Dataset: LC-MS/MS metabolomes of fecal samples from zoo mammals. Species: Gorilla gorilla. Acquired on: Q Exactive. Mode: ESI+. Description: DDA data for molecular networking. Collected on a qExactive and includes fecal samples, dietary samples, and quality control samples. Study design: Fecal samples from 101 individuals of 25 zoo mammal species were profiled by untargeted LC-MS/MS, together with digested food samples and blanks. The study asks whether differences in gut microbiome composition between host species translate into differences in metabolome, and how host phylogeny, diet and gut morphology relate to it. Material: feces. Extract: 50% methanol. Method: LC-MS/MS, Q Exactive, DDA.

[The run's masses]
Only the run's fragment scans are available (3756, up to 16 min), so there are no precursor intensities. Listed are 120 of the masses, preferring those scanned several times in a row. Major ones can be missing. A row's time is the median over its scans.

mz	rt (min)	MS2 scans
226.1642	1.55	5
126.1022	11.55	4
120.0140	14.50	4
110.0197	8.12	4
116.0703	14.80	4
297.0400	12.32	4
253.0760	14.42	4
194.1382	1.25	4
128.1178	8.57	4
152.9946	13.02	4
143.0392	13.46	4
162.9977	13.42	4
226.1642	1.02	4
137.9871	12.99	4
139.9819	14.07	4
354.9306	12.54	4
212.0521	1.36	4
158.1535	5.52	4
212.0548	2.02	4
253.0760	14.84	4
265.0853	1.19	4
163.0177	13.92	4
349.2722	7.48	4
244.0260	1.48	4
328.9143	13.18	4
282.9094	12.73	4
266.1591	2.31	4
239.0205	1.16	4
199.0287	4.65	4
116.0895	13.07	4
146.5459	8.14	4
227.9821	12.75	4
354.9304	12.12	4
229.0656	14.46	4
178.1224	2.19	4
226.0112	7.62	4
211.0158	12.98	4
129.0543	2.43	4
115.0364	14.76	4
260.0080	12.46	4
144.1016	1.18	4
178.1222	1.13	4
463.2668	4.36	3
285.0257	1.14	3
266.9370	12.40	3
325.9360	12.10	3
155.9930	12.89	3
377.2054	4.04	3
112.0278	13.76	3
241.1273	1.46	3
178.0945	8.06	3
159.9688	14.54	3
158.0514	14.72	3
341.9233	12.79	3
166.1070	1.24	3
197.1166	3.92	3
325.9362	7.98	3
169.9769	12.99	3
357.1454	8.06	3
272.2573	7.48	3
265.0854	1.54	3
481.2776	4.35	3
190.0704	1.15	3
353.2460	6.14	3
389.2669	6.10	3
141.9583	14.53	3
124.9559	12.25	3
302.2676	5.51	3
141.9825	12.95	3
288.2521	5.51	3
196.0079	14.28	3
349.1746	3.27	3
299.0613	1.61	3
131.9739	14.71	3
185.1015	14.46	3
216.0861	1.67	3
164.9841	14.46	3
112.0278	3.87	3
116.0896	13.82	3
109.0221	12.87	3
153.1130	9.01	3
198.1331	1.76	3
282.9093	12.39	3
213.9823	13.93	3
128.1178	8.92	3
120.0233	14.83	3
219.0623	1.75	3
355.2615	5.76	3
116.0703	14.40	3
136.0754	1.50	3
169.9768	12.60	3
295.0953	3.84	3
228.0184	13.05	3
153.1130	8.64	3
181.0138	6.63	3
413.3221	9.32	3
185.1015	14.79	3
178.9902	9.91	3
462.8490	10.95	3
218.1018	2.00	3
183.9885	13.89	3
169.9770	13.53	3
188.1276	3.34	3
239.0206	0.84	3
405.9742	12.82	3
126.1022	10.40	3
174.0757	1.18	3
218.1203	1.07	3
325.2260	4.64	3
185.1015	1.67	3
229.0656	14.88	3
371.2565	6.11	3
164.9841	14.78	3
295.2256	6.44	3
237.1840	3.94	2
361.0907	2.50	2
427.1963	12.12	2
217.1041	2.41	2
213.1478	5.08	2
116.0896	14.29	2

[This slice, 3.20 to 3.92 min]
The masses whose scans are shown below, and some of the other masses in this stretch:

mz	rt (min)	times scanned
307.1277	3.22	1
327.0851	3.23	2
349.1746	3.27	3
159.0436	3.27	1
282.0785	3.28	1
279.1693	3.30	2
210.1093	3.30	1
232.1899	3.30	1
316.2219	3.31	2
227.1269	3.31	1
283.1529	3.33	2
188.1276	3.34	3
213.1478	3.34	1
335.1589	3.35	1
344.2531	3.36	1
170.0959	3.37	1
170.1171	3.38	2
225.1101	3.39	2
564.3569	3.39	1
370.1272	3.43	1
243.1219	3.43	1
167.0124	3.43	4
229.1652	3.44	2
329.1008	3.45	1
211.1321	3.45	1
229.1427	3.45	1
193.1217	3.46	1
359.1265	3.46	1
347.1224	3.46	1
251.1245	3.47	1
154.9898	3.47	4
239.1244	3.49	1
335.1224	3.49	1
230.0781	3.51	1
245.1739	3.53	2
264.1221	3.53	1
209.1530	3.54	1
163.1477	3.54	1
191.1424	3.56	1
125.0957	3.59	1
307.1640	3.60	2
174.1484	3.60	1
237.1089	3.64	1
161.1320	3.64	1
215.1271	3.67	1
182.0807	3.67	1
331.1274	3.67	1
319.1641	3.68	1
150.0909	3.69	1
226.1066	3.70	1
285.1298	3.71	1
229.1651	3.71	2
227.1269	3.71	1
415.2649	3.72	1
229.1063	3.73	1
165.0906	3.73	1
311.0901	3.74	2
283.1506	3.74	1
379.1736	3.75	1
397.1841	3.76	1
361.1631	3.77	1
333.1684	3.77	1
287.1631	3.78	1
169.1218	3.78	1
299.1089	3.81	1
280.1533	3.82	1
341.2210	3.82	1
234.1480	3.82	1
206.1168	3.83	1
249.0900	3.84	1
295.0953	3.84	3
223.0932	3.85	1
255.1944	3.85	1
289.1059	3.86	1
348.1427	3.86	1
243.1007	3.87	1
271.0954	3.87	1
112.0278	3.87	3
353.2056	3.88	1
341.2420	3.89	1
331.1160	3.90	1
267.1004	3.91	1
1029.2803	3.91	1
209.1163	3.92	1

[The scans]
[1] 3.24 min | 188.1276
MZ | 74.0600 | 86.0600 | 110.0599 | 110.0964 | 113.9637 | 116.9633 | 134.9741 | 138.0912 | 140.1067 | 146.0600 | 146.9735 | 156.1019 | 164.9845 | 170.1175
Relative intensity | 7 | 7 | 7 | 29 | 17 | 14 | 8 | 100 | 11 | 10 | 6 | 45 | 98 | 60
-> Ion C9H18NO3+, likely [M+H]+ of C9H17NO3; structure open. Confidence 0.87.
Peaks:
- m/z 170.1175 C9H16NO2+ loss of H2O
- m/z 156.1019 C8H14NO2+ loss of CH4O
- m/z 140.1067 C8H14NO+ loss of CH4O2
- m/z 138.0912 C8H12NO+
- m/z 110.0964 C7H12N+ loss of C2H6O3
- m/z 110.0599 C6H8NO+
- m/z 86.0600 C4H8NO+
- m/z 74.0600 C3H8NO+

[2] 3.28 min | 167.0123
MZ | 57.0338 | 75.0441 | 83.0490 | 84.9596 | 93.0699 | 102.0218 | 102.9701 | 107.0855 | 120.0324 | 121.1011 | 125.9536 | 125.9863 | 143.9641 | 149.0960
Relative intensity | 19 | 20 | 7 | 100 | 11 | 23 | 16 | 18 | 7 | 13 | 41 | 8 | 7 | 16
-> Likely inorganic or metal-containing ion. A better scan would help confirm this. Confidence 0.78.

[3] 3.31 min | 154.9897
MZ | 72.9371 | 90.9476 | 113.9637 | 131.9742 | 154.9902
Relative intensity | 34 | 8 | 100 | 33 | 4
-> Likely inorganic or metal-containing ion. Confidence 0.80.

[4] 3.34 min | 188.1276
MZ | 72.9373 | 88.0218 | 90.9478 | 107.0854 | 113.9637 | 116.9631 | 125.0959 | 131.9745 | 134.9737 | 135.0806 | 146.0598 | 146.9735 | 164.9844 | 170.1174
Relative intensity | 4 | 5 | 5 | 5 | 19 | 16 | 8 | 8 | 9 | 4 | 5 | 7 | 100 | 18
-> Ion C9H18NO3+, likely [M+H]+ of C9H17NO3; structure open. Much of the strong signal is not assigned to this ion.

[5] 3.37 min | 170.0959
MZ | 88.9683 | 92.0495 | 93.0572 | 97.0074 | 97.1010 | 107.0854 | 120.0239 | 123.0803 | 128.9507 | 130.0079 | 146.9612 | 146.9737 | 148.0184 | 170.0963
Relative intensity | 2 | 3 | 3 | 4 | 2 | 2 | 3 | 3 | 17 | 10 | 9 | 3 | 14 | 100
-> Tentative composition C12H12N+.

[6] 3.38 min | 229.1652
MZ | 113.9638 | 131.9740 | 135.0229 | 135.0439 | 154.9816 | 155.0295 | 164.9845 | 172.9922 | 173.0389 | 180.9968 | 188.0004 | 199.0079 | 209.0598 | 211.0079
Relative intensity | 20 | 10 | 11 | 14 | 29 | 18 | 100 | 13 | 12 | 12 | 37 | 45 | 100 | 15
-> Tentative composition C10H21N4O2+. The call may need more than this one scan. Much of the strong signal is not assigned to this ion.

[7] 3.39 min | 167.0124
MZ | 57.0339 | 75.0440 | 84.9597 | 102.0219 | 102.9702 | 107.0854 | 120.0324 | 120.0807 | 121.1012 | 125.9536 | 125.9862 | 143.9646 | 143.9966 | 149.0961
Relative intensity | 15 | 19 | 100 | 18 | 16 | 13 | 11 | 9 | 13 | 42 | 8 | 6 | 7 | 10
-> Likely inorganic or metal-containing ion. A better scan would help confirm this. Confidence 0.78.

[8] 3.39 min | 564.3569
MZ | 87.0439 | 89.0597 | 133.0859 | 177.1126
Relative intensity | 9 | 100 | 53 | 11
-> Best structure, with high confidence: dodecaethylene glycol, OCCOCCOCCOCCOCCOCCOCCOCCOCCOCCOCCOCCO (C24H50O13, [M+NH4]+). Confidence 0.97.
Ranked candidates for C24H50O13 [M+NH4]+:
- dodecaethylene glycol, OCCOCCOCCOCCOCCOCCOCCOCCOCCOCCOCCOCCO, p=0.97
- other, p=0.03
Peaks:
- m/z 177.1126 C8H17O4+
- m/z 133.0859 C6H13O3+
- m/z 89.0597 C4H9O2+
- m/z 87.0439 C4H7O2+

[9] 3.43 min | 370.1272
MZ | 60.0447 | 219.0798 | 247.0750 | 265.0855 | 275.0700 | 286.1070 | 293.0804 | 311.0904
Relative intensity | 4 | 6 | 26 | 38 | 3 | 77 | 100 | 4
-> Tentative composition C20H20NO6+. Confidence 0.85.
Peaks:
- m/z 311.0904 C18H15O5+ loss of C2H5NO
- m/z 293.0804 C18H13O4+ loss of C2H7NO2
- m/z 286.1070 C16H16NO4+ loss of C4H4O2
- m/z 265.0855 C17H13O3+
- m/z 247.0750 C17H11O2+
- m/z 219.0798 C16H11O+

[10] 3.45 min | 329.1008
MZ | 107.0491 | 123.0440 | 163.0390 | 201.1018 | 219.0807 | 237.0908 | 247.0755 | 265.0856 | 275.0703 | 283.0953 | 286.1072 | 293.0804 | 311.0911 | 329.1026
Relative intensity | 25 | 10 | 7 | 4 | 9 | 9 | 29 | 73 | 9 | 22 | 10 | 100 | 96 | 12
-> Ion C18H17O6+, likely [M+H]+ of C18H16O6; structure open. Confidence 0.89.
Ranked candidates for C18H16O6 [M+H]+:
- Americanin D, O=CC=Cc1cc(O)c2c(c1)C(CO)C(c1ccc(O)c(O)c1)O2, p=0.07
- 2,4-bis(4-hydroxyphenyl)cyclobutane-1,3-dicarboxylic acid, O=C(O)C1C(c2ccc(O)cc2)C(C(=O)O)C1c1ccc(O)cc1, p=0.05
- 3,4-bis(2-hydroxyphenyl)cyclobutane-1,2-dicarboxylic acid, O=C(O)C1C(C(=O)O)C(c2ccccc2O)C1c1ccccc1O, p=0.04
- other, p=0.84
Peaks:
- m/z 329.1026 precursor
- m/z 311.0911 C18H15O5+ loss of H2O
- m/z 293.0804 C18H13O4+ loss of 2 H2O
- m/z 275.0703 C18H11O3+ loss of 3 H2O
- m/z 265.0856 C17H13O3+ loss of CH2O2 + H2O
- m/z 247.0755 C17H11O2+
- m/z 237.0908 C16H13O2+ loss of C2H4O4
- m/z 219.0807 C16H11O+
- m/z 163.0390 C9H7O3+
- m/z 123.0440 C7H7O2+
- m/z 107.0491 C7H7O+

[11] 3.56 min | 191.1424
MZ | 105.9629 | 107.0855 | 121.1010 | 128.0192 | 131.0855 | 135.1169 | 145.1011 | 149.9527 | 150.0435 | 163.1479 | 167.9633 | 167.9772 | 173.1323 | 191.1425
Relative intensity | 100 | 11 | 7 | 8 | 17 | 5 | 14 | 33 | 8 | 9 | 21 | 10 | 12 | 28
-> Tentative composition C13H19O+. Much of the strong signal is not assigned to this ion.

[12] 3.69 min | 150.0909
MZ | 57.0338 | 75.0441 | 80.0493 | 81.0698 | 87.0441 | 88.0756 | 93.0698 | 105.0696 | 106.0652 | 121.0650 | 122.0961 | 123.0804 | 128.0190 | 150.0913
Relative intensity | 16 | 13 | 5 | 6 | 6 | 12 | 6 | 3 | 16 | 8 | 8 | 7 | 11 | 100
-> Composition C9H12NO+; not identified further. Possibly formed in the source. Confidence 0.92.
Peaks:
- m/z 150.0913 precursor
- m/z 123.0804 C8H11O+ loss of HCN
- m/z 122.0961 C8H12N+ loss of CO
- m/z 121.0650 C8H9O+ loss of CH3N
- m/z 106.0652 C7H8N+ loss of C2H4O
- m/z 105.0696 C8H9+ loss of CH3NO
- m/z 93.0698 C7H9+ loss of C2H3NO
- m/z 81.0698 C6H9+ loss of C3H3NO
- m/z 80.0493 C5H6N+ loss of C4H6O
- m/z 57.0338 C3H5O+ loss of C6H7N

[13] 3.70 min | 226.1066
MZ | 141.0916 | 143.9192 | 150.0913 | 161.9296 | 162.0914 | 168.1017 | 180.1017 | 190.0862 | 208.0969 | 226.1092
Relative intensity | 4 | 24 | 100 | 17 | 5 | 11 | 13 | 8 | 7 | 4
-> Ion C11H16NO4+, likely [M+H]+ of C11H15NO4; structure open. Confidence 0.90.
Peaks:
- m/z 226.1092 precursor
- m/z 208.0969 C11H14NO3+ loss of H2O
- m/z 190.0862 C11H12NO2+ loss of 2 H2O
- m/z 180.1017 C10H14NO2+ loss of CH2O2
- m/z 168.1017 C9H14NO2+ loss of C2H2O2
- m/z 162.0914 C10H12NO+ loss of CH2O2 + H2O
- m/z 150.0913 C9H12NO+ loss of C2H4O3

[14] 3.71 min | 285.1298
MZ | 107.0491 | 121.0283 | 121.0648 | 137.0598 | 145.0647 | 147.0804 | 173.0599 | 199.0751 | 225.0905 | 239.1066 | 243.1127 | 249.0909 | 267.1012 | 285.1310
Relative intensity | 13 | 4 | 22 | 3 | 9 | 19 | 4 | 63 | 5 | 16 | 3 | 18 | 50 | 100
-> Likely calcium adduct ion: CaC12H25N2OS+. Confidence 0.51.

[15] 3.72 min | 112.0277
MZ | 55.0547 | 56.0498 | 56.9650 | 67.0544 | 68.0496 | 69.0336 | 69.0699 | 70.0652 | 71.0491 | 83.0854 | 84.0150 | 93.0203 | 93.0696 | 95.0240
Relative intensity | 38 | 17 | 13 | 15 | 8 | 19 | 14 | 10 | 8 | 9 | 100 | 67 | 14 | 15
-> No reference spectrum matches. No formula scored well. Small ions: 95.0240 C4H3N2O+.

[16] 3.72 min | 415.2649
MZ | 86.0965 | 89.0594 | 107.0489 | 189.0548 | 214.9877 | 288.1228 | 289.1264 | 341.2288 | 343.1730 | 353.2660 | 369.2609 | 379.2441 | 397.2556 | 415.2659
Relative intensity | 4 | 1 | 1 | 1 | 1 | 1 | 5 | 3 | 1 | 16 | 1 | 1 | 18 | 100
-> Ion C18H35N6O5+; neutral C18H34N6O5, RDBE 5; structure open.
Peaks:
- m/z 415.2659 precursor
- m/z 397.2556 C18H33N6O4+ loss of H2O
- m/z 379.2441 C18H31N6O3+ loss of 2 H2O
- m/z 369.2609 C17H33N6O3+ loss of CH2O2
- m/z 353.2660 C17H33N6O2+ loss of CH2O3
- m/z 343.1730 C13H23N6O5+ loss of C5H12
- m/z 341.2288 C15H29N6O3+ loss of C3H6O2
- m/z 289.1264 C9H17N6O5+
- m/z 189.0548 C11H9O3+
- m/z 107.0489 C7H7O+
- m/z 86.0965 C5H12N+

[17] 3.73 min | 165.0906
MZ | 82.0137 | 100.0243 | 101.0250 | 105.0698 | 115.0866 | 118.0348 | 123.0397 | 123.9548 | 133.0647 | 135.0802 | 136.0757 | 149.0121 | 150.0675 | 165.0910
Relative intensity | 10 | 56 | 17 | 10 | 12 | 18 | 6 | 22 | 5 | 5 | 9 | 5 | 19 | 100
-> Composition C10H13O2+; not identified further. A better scan would help confirm this.

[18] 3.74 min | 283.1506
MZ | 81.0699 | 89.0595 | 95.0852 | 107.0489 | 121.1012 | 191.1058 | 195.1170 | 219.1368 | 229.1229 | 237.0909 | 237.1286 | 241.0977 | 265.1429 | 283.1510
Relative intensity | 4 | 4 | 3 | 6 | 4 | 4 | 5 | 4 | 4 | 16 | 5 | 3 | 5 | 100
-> Tentative composition C13H24NaO5+. Another ion of the same compound would help confirm this.

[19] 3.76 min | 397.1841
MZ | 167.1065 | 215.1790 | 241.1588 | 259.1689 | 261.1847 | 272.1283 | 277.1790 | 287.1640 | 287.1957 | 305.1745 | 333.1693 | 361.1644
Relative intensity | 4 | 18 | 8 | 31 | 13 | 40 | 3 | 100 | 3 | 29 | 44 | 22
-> Ion C20H29O8+, likely [M+H]+ of C20H28O8; structure open. Confidence 0.97.
Peaks:
- m/z 361.1644 C20H25O6+ loss of 2 H2O
- m/z 333.1693 C19H25O5+ loss of CH2O2 + H2O
- m/z 305.1745 C18H25O4+ loss of C2H4O4
- m/z 287.1640 C18H23O3+
- m/z 261.1847 C17H25O2+
- m/z 259.1689 C17H23O2+
- m/z 241.1588 C17H21O+
- m/z 215.1790 C16H23+

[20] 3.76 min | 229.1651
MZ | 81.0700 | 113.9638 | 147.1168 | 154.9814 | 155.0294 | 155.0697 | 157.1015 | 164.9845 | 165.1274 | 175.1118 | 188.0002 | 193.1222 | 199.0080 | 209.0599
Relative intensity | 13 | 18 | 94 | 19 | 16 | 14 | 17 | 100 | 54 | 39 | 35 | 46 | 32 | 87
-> Composition C10H21N4O2+; not identified further. A better scan would help confirm this. Much of the strong signal is not assigned to this ion.

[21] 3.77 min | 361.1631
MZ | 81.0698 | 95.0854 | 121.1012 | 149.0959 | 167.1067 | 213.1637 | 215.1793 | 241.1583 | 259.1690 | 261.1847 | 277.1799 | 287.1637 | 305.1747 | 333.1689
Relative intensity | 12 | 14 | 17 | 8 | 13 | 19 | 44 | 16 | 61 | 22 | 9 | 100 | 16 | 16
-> Comes out with scan 19, and together they fit one molecule, C20H28O8, as [M+H]+ there and [M+H-2H2O]+ here. So this ion is probably C20H25O6+.
Peaks:
- m/z 333.1689 C19H25O5+ loss of CO
- m/z 305.1747 C18H25O4+ loss of C2O2
- m/z 287.1637 C18H23O3+ loss of C2H2O3
- m/z 277.1799 C17H25O3+ loss of C3O3
- m/z 261.1847 C17H25O2+ loss of C3O4
- m/z 259.1690 C17H23O2+
- m/z 241.1583 C17H21O+
- m/z 215.1793 C16H23+
- m/z 213.1637 C16H21+
- m/z 167.1067 C10H15O2+
- m/z 149.0959 C10H13O+
- m/z 121.1012 C9H13+
- m/z 95.0854 C7H11+
- m/z 81.0698 C6H9+

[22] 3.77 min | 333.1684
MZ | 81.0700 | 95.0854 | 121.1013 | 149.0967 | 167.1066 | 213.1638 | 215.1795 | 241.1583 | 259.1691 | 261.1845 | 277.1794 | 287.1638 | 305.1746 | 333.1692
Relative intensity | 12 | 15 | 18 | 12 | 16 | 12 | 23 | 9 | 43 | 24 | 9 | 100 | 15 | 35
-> Composition C19H25O5+; not identified further. Confidence 0.99.
Peaks:
- m/z 333.1692 precursor
- m/z 305.1746 C18H25O4+ loss of CO
- m/z 287.1638 C18H23O3+ loss of CH2O2
- m/z 277.1794 C17H25O3+ loss of C2O2
- m/z 261.1845 C17H25O2+ loss of C2O3
- m/z 259.1691 C17H23O2+ loss of C2H2O3
- m/z 241.1583 C17H21O+ loss of C2H4O4
- m/z 215.1795 C16H23+
- m/z 213.1638 C16H21+
- m/z 167.1066 C10H15O2+
- m/z 149.0967 C10H13O+
- m/z 121.1013 C9H13+
- m/z 95.0854 C7H11+
- m/z 81.0700 C6H9+

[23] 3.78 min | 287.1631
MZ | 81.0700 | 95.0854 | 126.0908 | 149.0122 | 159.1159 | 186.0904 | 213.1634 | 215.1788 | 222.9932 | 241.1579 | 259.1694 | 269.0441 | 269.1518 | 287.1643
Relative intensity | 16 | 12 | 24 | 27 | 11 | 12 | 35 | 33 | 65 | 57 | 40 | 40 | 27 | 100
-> Composition C18H23O3+; not identified further. Confidence 0.96.
Peaks:
- m/z 287.1643 precursor
- m/z 259.1694 C17H23O2+ loss of CO
- m/z 241.1579 C17H21O+ loss of CH2O2
- m/z 215.1788 C16H23+ loss of C2O3
- m/z 213.1634 C16H21+ loss of C2H2O3
- m/z 159.1159 C12H15+
- m/z 95.0854 C7H11+
- m/z 81.0700 C6H9+

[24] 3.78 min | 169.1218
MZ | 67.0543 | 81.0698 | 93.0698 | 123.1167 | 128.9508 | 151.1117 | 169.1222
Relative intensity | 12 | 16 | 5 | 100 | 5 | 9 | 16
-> Composition C10H17O2+; not identified further. Confidence 1.00.
Peaks:
- m/z 169.1222 precursor
- m/z 151.1117 C10H15O+ loss of H2O
- m/z 123.1167 C9H15+ loss of CH2O2
- m/z 93.0698 C7H9+ loss of C3H8O2
- m/z 81.0698 C6H9+ loss of C4H8O2
- m/z 67.0543 C5H7+

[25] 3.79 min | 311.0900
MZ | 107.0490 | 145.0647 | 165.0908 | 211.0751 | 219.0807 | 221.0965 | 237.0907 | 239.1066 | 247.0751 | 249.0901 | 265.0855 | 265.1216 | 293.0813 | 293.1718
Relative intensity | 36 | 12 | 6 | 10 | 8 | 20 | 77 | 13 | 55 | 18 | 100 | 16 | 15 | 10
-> Composition C18H15O5+; not identified further. A better scan would help confirm this. Confidence 0.94.
Peaks:
- m/z 293.0813 C18H13O4+ loss of H2O
- m/z 265.0855 C17H13O3+ loss of CH2O2
- m/z 249.0901 C17H13O2+ loss of CH2O3
- m/z 247.0751 C17H11O2+ loss of CH2O2 + H2O
- m/z 239.1066 C16H15O2+ loss of C2O3
- m/z 237.0907 C16H13O2+ loss of C2H2O3
- m/z 221.0965 C16H13O+ loss of C2H2O4
- m/z 219.0807 C16H11O+ loss of C2H4O4
- m/z 211.0751 C14H11O2+
- m/z 145.0647 C10H9O+
- m/z 107.0490 C7H7O+

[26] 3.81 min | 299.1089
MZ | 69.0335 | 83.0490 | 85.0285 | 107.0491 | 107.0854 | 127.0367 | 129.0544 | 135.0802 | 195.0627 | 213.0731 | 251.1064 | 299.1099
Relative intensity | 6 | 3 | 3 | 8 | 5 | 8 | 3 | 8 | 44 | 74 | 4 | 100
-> [M+Na]+ of C12H20O7, probably 3R-[3R-(3R-Hydroxybutyryloxy)-butyryloxy)buteric acid, CC(O)CC(=O)OC(C)CC(=O)OC(C)CC(=O)O. Confidence 0.70.
Ranked candidates for C12H20O7 [M+Na]+:
- 3R-[3R-(3R-Hydroxybutyryloxy)-butyryloxy)buteric acid, CC(O)CC(=O)OC(C)CC(=O)OC(C)CC(=O)O, p=0.70
- other, p=0.30
Peaks:
- m/z 299.1099 precursor
- m/z 213.0731 C8H14NaO5+ loss of C4H6O2
- m/z 195.0627 C8H12NaO4+
- m/z 135.0802 C9H11O+
- m/z 129.0544 C6H9O3+
- m/z 127.0367 C4H8NaO3+
- m/z 107.0854 C8H11+
- m/z 107.0491 C7H7O+
- m/z 85.0285 C4H5O2+
- m/z 69.0335 C4H5O+

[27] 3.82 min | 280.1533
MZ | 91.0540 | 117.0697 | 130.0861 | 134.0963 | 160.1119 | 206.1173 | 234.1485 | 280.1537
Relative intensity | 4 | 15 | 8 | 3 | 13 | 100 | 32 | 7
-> Composition C15H22NO4+; not identified further. Confidence 1.00.
Peaks:
- m/z 280.1537 precursor
- m/z 234.1485 C14H20NO2+ loss of CH2O2
- m/z 206.1173 C12H16NO2+ loss of C3H6O2
- m/z 160.1119 C11H14N+
- m/z 130.0861 C6H12NO2+
- m/z 117.0697 C9H9+

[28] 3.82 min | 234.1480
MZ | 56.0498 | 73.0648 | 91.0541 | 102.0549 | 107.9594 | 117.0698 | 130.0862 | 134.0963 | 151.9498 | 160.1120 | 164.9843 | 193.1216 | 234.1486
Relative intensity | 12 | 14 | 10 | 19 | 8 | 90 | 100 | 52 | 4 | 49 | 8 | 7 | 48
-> Tentative composition C14H20NO2+. Confidence 0.74.
Peaks:
- m/z 234.1486 precursor
- m/z 193.1216 C12H17O2+ loss of C2H3N
- m/z 160.1120 C11H14N+ loss of C3H6O2
- m/z 134.0963 C9H12N+
- m/z 130.0862 C6H12NO2+
- m/z 117.0698 C9H9+
- m/z 102.0549 C4H8NO2+
- m/z 91.0541 C7H7+
- m/z 73.0648 C4H9O+
- m/z 56.0498 C3H6N+

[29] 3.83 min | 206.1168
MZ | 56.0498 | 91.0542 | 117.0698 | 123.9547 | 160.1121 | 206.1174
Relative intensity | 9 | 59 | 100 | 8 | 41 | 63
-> Composition C12H16NO2+; not identified further. Confidence 1.00.
Peaks:
- m/z 206.1174 precursor
- m/z 160.1121 C11H14N+ loss of CH2O2
- m/z 117.0698 C9H9+ loss of C3H7NO2
- m/z 91.0542 C7H7+
- m/z 56.0498 C3H6N+

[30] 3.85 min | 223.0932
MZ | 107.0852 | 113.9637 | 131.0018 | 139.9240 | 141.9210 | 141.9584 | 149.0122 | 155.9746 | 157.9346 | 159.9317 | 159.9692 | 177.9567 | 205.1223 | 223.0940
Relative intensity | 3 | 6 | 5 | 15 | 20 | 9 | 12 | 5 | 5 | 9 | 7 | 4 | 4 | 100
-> Composition C10H16NaO4+; not identified further. Another ion of the same compound would help confirm this.

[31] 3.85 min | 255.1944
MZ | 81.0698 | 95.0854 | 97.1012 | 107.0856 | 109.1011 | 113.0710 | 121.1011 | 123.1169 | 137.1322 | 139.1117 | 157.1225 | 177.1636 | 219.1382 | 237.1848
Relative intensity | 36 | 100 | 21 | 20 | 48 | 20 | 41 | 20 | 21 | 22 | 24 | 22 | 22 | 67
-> Composition C15H27O3+; not identified further. Confidence 0.96.
Peaks:
- m/z 237.1848 C15H25O2+ loss of H2O
- m/z 177.1636 C13H21+ loss of C2H6O3
- m/z 157.1225 C9H17O2+ loss of C6H10O
- m/z 139.1117 C9H15O+
- m/z 137.1322 C10H17+
- m/z 123.1169 C9H15+
- m/z 121.1011 C9H13+
- m/z 109.1011 C8H13+
- m/z 107.0856 C8H11+
- m/z 97.1012 C7H13+
- m/z 95.0854 C7H11+
- m/z 81.0698 C6H9+

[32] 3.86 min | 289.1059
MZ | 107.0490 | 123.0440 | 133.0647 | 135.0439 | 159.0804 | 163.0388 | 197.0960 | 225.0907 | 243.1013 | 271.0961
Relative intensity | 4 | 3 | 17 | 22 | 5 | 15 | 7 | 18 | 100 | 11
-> Ion C16H17O5+, likely [M+H]+ of C16H16O5; structure open. Confidence 0.94.
Peaks:
- m/z 271.0961 C16H15O4+ loss of H2O
- m/z 243.1013 C15H15O3+ loss of CH2O2
- m/z 225.0907 C15H13O2+ loss of CH2O2 + H2O
- m/z 197.0960 C14H13O+ loss of C2H4O4
- m/z 163.0388 C9H7O3+
- m/z 159.0804 C11H11O+
- m/z 135.0439 C8H7O2+
- m/z 133.0647 C9H9O+

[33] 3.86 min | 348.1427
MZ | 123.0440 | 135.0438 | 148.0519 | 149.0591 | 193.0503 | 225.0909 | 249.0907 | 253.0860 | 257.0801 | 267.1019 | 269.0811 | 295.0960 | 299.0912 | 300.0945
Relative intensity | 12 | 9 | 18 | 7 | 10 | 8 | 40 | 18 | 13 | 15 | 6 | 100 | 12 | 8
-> Ion C18H22NO6+, likely [M+NH4]+ of C18H18O6; structure open. Confidence 0.86.
Ranked candidates for C18H18O6 [M+NH4]+:
- O=C(O)CCc1ccc(O)c(-c2cc(CCC(=O)O)ccc2O)c1, p=0.22
- CC(=CC(=O)O)c1cc(C(C)=CC(=O)O)cc(C(C)=CC(=O)O)c1, p=0.09
- other, p=0.69
Peaks:
- m/z 299.0912 C17H15O5+
- m/z 295.0960 C18H15O4+ loss of 2 H2O + NH3
- m/z 269.0811 C16H13O4+
- m/z 267.1019 C17H15O3+
- m/z 257.0801 C15H13O4+ loss of C3H9NO2
- m/z 253.0860 C16H13O3+
- m/z 249.0907 C17H13O2+
- m/z 225.0909 C15H13O2+
- m/z 193.0503 C10H9O4+
- m/z 149.0591 C9H9O2+
- m/z 148.0519 C9H8O2+•
- m/z 135.0438 C8H7O2+
- m/z 123.0440 C7H7O2+

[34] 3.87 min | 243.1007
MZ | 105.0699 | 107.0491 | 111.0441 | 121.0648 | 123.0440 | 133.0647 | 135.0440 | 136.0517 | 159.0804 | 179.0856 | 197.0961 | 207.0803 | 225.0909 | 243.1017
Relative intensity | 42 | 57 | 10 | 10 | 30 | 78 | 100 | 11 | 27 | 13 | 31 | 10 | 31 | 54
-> Composition C15H15O3+; not identified further. Confidence 1.00.
Peaks:
- m/z 243.1017 precursor
- m/z 225.0909 C15H13O2+ loss of H2O
- m/z 207.0803 C15H11O+ loss of 2 H2O
- m/z 197.0961 C14H13O+ loss of CH2O2
- m/z 179.0856 C14H11+ loss of CH2O2 + H2O
- m/z 159.0804 C11H11O+ loss of C4H4O2
- m/z 136.0517 C8H8O2+•
- m/z 135.0440 C8H7O2+
- m/z 133.0647 C9H9O+
- m/z 123.0440 C7H7O2+
- m/z 121.0648 C8H9O+
- m/z 111.0441 C6H7O2+
- m/z 107.0491 C7H7O+
- m/z 105.0699 C8H9+

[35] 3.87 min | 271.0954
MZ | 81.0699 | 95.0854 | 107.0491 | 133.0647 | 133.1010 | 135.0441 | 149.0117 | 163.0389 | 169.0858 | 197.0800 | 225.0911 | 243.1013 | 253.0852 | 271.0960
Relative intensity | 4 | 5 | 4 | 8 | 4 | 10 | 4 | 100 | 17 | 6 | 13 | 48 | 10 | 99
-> Appears at about the same time as scan 32, and together they fit one molecule, C16H16O5, as [M+H]+ there and [M+H-H2O]+ here. The ion is then C16H15O4+.
Peaks:
- m/z 271.0960 precursor
- m/z 253.0852 C16H13O3+ loss of H2O
- m/z 243.1013 C15H15O3+ loss of CO
- m/z 225.0911 C15H13O2+ loss of CH2O2
- m/z 163.0389 C9H7O3+
- m/z 135.0441 C8H7O2+
- m/z 133.0647 C9H9O+

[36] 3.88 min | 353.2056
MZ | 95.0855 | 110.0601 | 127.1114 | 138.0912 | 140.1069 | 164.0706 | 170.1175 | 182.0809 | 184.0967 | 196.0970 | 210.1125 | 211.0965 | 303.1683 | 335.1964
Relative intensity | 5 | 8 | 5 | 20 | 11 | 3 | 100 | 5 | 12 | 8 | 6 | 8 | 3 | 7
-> Tentative composition C18H29N2O5+. A better scan would help confirm this. Confidence 0.61.
Peaks:
- m/z 335.1964 C18H27N2O4+ loss of H2O
- m/z 211.0965 C11H15O4+
- m/z 210.1125 C11H16NO3+
- m/z 196.0970 C10H14NO3+
- m/z 184.0967 C9H14NO3+
- m/z 182.0809 C9H12NO3+
- m/z 170.1175 C9H16NO2+
- m/z 140.1069 C8H14NO+
- m/z 138.0912 C8H12NO+
- m/z 127.1114 C8H15O+
- m/z 110.0601 C6H8NO+
- m/z 95.0855 C7H11+

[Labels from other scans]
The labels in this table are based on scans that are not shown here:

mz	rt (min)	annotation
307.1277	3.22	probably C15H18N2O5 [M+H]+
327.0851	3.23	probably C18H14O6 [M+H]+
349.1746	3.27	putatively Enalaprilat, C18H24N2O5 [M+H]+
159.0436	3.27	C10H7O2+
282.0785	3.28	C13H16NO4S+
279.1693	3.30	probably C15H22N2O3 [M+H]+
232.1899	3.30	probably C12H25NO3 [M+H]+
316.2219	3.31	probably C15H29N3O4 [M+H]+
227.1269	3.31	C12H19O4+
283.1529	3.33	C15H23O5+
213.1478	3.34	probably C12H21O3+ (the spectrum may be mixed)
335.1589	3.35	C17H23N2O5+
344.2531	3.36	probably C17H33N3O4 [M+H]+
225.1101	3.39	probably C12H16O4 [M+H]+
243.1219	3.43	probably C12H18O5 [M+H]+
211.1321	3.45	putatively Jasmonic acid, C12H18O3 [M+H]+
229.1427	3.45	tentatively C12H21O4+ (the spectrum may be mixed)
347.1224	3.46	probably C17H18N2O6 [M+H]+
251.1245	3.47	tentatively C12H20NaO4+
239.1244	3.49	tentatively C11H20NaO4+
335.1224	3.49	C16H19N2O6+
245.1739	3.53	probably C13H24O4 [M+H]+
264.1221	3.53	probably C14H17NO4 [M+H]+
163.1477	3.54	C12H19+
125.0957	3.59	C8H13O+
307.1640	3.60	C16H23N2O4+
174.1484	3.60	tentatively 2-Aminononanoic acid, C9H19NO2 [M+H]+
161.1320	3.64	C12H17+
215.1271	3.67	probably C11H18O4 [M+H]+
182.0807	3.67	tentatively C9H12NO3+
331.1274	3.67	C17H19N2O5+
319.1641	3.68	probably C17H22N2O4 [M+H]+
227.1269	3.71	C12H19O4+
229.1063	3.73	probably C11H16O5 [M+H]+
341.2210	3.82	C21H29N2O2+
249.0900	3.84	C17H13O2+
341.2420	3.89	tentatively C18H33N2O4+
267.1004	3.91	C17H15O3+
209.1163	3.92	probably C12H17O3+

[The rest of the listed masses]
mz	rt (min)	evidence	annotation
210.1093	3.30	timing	probably [M+Na]+ of the molecule that gives 188.1276 (C9H17NO3)
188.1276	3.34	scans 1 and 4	probably C9H17NO3 [M+H]+
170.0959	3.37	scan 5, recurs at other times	tentatively C12H12N+ (perhaps background, or a peak's tail)
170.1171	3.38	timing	probably [M+H-H2O]+ of the molecule that gives 188.1276 (C9H17NO3)
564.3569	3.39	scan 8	dodecaethylene glycol, C24H50O13 [M+NH4]+, usually a lab contaminant
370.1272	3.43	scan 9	tentatively C20H20NO6+
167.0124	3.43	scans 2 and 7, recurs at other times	probably an inorganic or metal-containing ion (perhaps background, or a peak's tail)
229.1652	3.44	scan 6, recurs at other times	tentatively C10H21N4O2+ (the spectrum may be mixed) (perhaps background, or a peak's tail)
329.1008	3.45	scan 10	probably C18H16O6 [M+H]+
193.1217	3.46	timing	probably [M+H-H2O]+ of the molecule that gives 211.1321 (putatively Jasmonic acid)
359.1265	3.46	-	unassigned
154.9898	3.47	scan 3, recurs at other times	probably an inorganic or metal-containing ion (perhaps background, or a peak's tail)
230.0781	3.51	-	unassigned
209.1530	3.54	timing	probably [M+H-2H2O]+ of the molecule that gives 245.1739 (C13H24O4)
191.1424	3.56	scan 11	tentatively C13H19O+ (the spectrum may be mixed)
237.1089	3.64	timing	probably [M+Na]+ of the molecule that gives 215.1271 (C11H18O4)
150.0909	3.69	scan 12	C9H12NO+
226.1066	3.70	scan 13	probably C11H15NO4 [M+H]+
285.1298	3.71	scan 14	probably a calcium adduct ion
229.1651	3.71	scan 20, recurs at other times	probably C10H21N4O2+ (the spectrum may be mixed) (perhaps background, or a peak's tail)
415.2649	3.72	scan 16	C18H35N6O5+
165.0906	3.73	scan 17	probably C10H13O2+
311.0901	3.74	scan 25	probably C18H15O5+
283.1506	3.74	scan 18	tentatively C13H24NaO5+
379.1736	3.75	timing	probably [M+H-H2O]+ of the molecule that gives 397.1841 (C20H28O8)
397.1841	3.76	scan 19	probably C20H28O8 [M+H]+
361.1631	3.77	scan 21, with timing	probably [M+H-2H2O]+ of the molecule that gives 397.1841 (C20H28O8)
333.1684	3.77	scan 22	C19H25O5+
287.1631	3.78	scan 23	C18H23O3+
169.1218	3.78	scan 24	C10H17O2+
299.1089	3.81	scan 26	likely 3R-[3R-(3R-Hydroxybutyryloxy)-butyryloxy)buteric acid, C12H20O7 [M+Na]+
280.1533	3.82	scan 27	C15H22NO4+
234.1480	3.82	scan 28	tentatively C14H20NO2+
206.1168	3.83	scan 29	C12H16NO2+
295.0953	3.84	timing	probably [M+H-2H2O]+ of the molecule that gives 348.1427 (C18H18O6)
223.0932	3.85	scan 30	probably C10H16NaO4+
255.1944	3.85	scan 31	C15H27O3+
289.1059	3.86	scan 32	probably C16H16O5 [M+H]+
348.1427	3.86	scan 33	probably C18H18O6 [M+NH4]+
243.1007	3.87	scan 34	C15H15O3+
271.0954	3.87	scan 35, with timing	probably [M+H-H2O]+ of the molecule that gives 289.1059 (C16H16O5)
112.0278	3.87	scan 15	unassigned
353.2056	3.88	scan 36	tentatively C18H29N2O5+
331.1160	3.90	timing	probably [M+H]+ of the molecule that gives 348.1427 (C18H18O6)
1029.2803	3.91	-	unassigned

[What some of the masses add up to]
- At 3.34 min, 3 masses probably come from one molecule, C9H17NO3: 188.1276 [M+H]+, 210.1093 [M+Na]+ and 170.1171 [M+H-H2O]+.
- At 3.45 min, 2 masses probably come from one molecule, putatively Jasmonic acid (C12H18O3): 211.1321 [M+H]+ and 193.1217 [M+H-H2O]+.
- At 3.53 min, 2 masses probably come from one molecule, C13H24O4: 245.1739 [M+H]+ and 209.1530 [M+H-2H2O]+.
- At 3.67 min, 2 masses probably come from one molecule, C11H18O4: 215.1271 [M+H]+ and 237.1089 [M+Na]+.
- At 3.76 min, 3 masses probably come from one molecule, C20H28O8: 397.1841 [M+H]+, 379.1736 [M+H-H2O]+ and 361.1631 [M+H-2H2O]+.
- At 3.86 min, 2 masses probably come from one molecule, C16H16O5: 289.1059 [M+H]+ and 271.0954 [M+H-H2O]+.
- At 3.86 min, 3 masses probably come from one molecule, C18H18O6: 348.1427 [M+NH4]+, 331.1160 [M+H]+ and 295.0953 [M+H-2H2O]+.